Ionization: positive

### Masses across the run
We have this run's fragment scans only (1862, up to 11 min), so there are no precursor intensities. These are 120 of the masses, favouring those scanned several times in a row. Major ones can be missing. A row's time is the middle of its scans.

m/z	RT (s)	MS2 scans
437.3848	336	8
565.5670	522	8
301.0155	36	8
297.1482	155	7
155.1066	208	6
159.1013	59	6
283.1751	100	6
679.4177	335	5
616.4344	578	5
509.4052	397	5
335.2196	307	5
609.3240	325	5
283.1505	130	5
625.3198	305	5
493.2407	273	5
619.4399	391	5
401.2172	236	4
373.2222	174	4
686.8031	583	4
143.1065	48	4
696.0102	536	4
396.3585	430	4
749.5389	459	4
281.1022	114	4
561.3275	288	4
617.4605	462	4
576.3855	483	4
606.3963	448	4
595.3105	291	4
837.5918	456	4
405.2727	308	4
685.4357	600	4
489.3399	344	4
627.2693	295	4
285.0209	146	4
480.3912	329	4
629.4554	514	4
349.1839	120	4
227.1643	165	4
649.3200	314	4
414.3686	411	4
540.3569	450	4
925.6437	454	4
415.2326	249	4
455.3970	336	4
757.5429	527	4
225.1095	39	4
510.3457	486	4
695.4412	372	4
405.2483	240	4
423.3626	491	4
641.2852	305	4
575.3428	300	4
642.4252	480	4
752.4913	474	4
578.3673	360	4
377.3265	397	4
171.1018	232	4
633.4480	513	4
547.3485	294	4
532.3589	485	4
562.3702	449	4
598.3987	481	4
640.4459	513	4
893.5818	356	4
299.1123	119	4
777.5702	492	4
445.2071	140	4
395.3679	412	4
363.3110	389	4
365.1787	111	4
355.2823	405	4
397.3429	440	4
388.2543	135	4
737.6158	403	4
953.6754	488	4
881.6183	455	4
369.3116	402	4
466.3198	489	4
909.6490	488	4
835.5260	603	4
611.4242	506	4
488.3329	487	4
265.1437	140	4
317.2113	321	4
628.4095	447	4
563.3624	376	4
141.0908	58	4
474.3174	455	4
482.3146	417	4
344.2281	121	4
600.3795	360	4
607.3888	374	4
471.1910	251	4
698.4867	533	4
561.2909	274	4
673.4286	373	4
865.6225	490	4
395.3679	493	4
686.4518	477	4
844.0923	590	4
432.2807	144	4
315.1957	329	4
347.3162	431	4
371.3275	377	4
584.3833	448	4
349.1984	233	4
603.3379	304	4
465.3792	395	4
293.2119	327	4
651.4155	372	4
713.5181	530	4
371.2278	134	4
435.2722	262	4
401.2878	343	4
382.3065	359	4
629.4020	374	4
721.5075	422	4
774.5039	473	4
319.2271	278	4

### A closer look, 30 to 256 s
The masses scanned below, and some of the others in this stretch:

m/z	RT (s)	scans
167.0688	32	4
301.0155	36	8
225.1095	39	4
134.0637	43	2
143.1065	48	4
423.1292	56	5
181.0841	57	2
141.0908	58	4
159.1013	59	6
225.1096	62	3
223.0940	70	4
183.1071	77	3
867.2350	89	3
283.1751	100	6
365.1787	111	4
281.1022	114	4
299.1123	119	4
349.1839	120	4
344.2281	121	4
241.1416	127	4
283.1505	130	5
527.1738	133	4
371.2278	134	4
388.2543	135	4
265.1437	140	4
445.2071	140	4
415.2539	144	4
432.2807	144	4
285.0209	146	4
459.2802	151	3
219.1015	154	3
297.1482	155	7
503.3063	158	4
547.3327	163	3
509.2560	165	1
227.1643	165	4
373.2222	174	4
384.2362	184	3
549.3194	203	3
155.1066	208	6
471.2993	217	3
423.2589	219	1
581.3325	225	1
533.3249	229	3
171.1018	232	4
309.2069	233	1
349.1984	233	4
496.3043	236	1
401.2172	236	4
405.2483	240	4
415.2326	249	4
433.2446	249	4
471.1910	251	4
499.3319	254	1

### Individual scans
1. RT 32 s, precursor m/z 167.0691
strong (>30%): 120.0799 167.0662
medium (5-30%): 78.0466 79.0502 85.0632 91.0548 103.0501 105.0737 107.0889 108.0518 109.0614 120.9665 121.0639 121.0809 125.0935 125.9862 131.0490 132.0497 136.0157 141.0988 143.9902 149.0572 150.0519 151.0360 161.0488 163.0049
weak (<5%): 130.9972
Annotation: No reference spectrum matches. No confident formula. Mass differences fit H2O to 149.0572, 2 H2O to 131.0490, CH2O2 to 121.0639. Fragments with one fitting formula: 91.0548 C7H7+.

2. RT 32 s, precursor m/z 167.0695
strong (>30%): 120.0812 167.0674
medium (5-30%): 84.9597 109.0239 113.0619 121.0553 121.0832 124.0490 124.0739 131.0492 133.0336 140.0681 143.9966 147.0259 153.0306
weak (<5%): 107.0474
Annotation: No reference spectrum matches. No confident formula. Mass differences fit 2 H2O to 131.0492.

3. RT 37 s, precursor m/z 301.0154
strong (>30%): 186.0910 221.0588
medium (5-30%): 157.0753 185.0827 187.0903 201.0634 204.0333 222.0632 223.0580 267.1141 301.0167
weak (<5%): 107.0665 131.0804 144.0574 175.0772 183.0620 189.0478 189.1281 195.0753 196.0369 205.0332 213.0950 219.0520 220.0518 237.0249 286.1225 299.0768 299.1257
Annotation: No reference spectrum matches. No confident formula. Mass differences fit SO3 to 221.0588.

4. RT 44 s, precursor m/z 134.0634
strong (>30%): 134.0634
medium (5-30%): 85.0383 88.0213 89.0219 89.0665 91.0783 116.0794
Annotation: Ion formula probably C5H12NOS+.

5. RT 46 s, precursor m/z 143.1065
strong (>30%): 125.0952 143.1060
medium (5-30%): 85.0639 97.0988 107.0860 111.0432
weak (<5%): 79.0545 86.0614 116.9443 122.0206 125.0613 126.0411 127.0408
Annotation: Likely formula C8H14O2 ([M+H]+, ion C8H15O2+). (p = 0.76).
Peak formulas, by exact mass:
- 79.0545: C6H7+
- 85.0639: C5H9O+
- 107.0860: C8H11+
- 125.0952: C8H13O+
- 143.1060: C8H15O2+ (precursor)

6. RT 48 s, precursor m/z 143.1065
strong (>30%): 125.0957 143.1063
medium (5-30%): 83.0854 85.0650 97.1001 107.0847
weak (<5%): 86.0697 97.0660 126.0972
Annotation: Likely formula C8H14O2 ([M+H]+, ion C8H15O2+). (p = 0.77).
Peak formulas, by exact mass:
- 83.0854: C6H11+
- 85.0650: C5H9O+
- 97.1001: C7H13+
- 107.0847: C8H11+
- 125.0957: C8H13O+
- 143.1063: C8H15O2+ (precursor)

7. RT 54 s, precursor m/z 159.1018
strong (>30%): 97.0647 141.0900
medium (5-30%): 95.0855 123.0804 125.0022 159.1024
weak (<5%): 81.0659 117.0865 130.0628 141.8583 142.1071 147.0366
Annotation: Ion formula C8H15O3+; adduct and structure open. This scan alone may not settle the call. (p = 0.93).
Peak formulas, by exact mass:
- 95.0855: C7H11+
- 97.0647: C6H9O+
- 123.0804: C8H11O+
- 141.0900: C8H13O2+
- 159.1024: C8H15O3+ (precursor)

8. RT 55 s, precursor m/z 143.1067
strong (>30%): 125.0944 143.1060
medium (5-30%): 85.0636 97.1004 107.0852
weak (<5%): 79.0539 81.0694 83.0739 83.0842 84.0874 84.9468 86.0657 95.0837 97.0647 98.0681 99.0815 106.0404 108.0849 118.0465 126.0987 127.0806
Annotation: Ion formula C8H15O2+; adduct and structure open. This scan alone may not settle the call.

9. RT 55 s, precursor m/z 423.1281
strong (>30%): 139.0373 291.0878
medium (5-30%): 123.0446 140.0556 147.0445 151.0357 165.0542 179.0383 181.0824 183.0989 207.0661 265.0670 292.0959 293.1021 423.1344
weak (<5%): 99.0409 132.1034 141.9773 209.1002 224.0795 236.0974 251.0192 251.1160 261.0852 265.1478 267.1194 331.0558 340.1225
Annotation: Ion formula C20H23O10+; adduct and structure open.

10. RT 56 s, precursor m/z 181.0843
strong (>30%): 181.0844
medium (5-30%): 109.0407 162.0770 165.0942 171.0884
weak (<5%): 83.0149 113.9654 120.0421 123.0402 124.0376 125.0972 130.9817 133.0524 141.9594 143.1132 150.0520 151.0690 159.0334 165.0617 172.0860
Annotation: Ion formula probably C8H14NaO3+. This scan alone may not settle the call.

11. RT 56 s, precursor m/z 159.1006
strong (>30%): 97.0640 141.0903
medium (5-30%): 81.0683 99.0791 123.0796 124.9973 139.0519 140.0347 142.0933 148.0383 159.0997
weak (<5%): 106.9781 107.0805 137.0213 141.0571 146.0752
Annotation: Ion formula probably C8H15O3+. This scan alone may not settle the call. (p = 0.50).
Peak formulas, by exact mass:
- 97.0640: C6H9O+
- 123.0796: C8H11O+
- 141.0903: C8H13O2+
- 159.0997: C8H15O3+ (precursor)

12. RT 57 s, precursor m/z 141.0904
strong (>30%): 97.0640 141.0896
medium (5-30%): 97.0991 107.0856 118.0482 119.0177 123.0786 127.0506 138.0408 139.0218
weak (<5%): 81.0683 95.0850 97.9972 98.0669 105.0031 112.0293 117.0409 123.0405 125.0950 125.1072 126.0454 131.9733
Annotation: Ion formula C8H13O2+; adduct and structure open. This scan alone may not settle the call. (p = 0.93).
Peak formulas, by exact mass:
- 97.0640: C6H9O+
- 141.0896: C8H13O2+ (precursor)

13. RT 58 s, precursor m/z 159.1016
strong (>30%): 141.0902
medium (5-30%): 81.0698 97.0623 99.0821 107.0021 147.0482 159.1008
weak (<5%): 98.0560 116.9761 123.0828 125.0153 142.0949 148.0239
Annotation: Likely formula C8H14O3 ([M+H]+, ion C8H15O3+). This scan alone may not settle the call. (p = 0.82).
Peak formulas, by exact mass:
- 81.0698: C6H9+
- 141.0902: C8H13O2+
- 159.1008: C8H15O3+ (precursor)

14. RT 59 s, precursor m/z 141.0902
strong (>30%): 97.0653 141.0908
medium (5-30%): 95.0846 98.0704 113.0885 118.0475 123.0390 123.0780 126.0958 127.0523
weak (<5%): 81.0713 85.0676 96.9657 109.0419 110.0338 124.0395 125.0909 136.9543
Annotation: Comes out with scan 13, and the two masses fit one molecule, C8H14O3, as [M+H]+ there and [M+H-H2O]+ here. The ion is then C8H13O2+.
Peak formulas, by exact mass:
- 95.0846: C7H11+
- 97.0653: C6H9O+
- 141.0908: C8H13O2+ (precursor)

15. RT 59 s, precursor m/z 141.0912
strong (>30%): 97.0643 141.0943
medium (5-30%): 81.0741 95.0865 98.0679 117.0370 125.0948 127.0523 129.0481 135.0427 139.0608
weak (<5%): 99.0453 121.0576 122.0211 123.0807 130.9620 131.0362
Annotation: Appears at about the same time as scan 13, and together they fit one molecule, C8H14O3, as [M+H]+ there and [M+H-H2O]+ here. So this ion is probably C8H13O2+.
Peak formulas, by exact mass:
- 97.0643: C6H9O+

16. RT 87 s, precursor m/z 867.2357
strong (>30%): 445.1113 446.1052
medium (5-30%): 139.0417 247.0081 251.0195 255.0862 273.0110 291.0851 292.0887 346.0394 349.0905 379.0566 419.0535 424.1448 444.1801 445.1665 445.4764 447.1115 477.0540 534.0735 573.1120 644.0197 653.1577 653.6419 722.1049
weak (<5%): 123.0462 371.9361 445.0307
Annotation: Ion formula probably C40H44NaO20+. This scan alone may not settle the call. (p = 0.77).
Peak formulas, by exact mass:
- 247.0081: C8H7O9+
- 255.0862: C12H15O6+
- 291.0851: C15H15O6+
- 292.0887: C22H12O+•
- 379.0566: C22H12NaO5+
- 445.1665: C18H30NaO11+
- 653.1577: C25H33O20+

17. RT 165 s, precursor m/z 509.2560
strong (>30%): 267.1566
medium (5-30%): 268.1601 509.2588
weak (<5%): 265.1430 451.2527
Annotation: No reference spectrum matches. No confident formula.

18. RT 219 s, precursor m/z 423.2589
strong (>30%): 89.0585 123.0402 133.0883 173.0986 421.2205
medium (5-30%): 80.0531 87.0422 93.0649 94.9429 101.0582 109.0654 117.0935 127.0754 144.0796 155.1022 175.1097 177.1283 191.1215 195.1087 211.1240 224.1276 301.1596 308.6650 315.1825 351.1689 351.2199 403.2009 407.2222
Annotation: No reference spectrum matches. No confident formula. Fragments with one fitting formula: 127.0754 C7H11O2+, 109.0654 C7H9O+.

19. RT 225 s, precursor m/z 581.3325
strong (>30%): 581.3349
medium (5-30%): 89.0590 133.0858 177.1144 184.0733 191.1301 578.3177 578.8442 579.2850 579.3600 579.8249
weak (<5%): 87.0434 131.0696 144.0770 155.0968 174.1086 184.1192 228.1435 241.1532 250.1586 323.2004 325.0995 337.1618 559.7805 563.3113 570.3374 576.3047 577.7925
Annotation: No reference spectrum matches. No confident formula. Fragments with one fitting formula: 133.0858 C6H13O3+, 89.0590 C4H9O2+, 87.0434 C4H7O2+. Possible markers: 133.0858 (polyethylene glycol unit), 89.0590 (polyethylene glycol unit).

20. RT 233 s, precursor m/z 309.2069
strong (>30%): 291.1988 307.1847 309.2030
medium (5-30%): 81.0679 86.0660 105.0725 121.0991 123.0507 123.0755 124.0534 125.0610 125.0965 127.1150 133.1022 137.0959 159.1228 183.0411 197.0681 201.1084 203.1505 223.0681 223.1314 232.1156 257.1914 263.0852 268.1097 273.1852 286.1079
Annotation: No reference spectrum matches. No confident formula. Mass differences fit 2 H2O to 273.1852. Fragments with one fitting formula: 137.0959 C9H13O+, 125.0965 C8H13O+.

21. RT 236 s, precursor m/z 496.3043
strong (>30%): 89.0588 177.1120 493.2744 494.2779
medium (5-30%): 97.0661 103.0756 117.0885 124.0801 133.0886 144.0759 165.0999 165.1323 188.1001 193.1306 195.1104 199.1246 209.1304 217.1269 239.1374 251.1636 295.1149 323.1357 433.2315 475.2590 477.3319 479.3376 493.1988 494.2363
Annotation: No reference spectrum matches. No confident formula. Fragments with one fitting formula: 144.0759 C5H10N3O2+, 103.0756 C5H11O2+.

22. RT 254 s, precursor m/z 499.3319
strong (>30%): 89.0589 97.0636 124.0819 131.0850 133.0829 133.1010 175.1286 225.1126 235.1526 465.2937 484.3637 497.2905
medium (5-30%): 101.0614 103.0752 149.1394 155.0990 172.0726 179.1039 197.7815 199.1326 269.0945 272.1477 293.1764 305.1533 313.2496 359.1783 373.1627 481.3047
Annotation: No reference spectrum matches. No confident formula. Fragments with one fitting formula: 149.1394 C5H17N4O+, 133.1010 C10H13+, 131.0850 C10H11+, 103.0752 C5H11O2+, 89.0589 C4H9O2+. Possible markers: 89.0589 (polyethylene glycol unit).

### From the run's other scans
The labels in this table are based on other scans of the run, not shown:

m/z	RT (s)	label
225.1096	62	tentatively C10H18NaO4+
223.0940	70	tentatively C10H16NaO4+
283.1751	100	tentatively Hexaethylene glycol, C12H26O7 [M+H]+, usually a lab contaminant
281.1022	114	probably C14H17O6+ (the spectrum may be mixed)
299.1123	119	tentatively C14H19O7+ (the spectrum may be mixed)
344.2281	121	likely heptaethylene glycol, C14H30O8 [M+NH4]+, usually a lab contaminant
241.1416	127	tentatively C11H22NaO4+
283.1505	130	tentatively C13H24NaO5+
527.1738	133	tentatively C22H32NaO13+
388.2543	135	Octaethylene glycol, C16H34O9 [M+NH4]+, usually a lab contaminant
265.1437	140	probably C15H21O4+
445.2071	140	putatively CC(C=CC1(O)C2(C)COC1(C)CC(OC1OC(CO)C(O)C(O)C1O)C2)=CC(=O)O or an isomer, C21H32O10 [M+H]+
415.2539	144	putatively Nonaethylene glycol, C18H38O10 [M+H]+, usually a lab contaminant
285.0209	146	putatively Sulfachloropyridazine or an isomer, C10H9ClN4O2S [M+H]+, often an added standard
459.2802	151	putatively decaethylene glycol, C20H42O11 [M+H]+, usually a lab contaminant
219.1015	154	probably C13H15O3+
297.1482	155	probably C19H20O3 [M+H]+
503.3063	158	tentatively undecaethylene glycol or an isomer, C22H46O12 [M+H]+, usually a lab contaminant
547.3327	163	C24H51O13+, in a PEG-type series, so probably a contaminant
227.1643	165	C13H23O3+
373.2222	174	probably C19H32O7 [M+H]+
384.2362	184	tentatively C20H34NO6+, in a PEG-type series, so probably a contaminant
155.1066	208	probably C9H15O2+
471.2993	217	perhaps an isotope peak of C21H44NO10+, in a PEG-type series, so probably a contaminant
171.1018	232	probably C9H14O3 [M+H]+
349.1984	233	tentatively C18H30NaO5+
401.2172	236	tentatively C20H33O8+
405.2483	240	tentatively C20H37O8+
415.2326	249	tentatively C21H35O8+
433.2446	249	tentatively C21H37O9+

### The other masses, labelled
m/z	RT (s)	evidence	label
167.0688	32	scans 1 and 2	unlabelled
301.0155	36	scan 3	unlabelled
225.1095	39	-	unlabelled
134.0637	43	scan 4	tentatively C5H12NOS+
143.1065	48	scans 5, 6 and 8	probably C8H14O2 [M+H]+
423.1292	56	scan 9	probably C20H23O10+
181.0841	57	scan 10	tentatively C8H14NaO3+
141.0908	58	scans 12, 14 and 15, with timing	probably [M+H-H2O]+ of the molecule that gives 159.1013 (C8H14O3)
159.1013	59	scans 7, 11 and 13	probably C8H14O3 [M+H]+
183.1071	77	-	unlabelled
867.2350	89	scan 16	tentatively C40H44NaO20+
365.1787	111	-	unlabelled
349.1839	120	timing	probably [M+Na]+ of the molecule that gives 344.2281 (likely heptaethylene glycol), usually a lab contaminant
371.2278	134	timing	probably [M+H]+ of the molecule that gives 388.2543 (Octaethylene glycol), usually a lab contaminant
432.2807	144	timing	probably [M+NH4]+ of the molecule that gives 415.2539 (putatively Nonaethylene glycol), usually a lab contaminant
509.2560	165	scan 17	unlabelled
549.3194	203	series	likely an ethoxylated polymer, one of a series with steps of C2H4O
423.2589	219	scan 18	unlabelled
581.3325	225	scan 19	unlabelled
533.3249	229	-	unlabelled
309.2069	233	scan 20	unlabelled
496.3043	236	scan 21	unlabelled
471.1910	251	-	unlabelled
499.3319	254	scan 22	unlabelled

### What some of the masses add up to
- At 59 s, 2 masses probably come from one molecule, C8H14O3: 159.1013 [M+H]+ and 141.0908 [M+H-H2O]+.
- At 121 s, 2 masses probably come from one molecule, likely heptaethylene glycol (C14H30O8), usually a lab contaminant: 344.2281 [M+NH4]+ and 349.1839 [M+Na]+.
- At 135 s, 2 masses probably come from one molecule, Octaethylene glycol (C16H34O9), usually a lab contaminant: 388.2543 [M+NH4]+ and 371.2278 [M+H]+.
- At 144 s, 2 masses probably come from one molecule, putatively Nonaethylene glycol (C18H38O10), usually a lab contaminant: 415.2539 [M+H]+ and 432.2807 [M+NH4]+.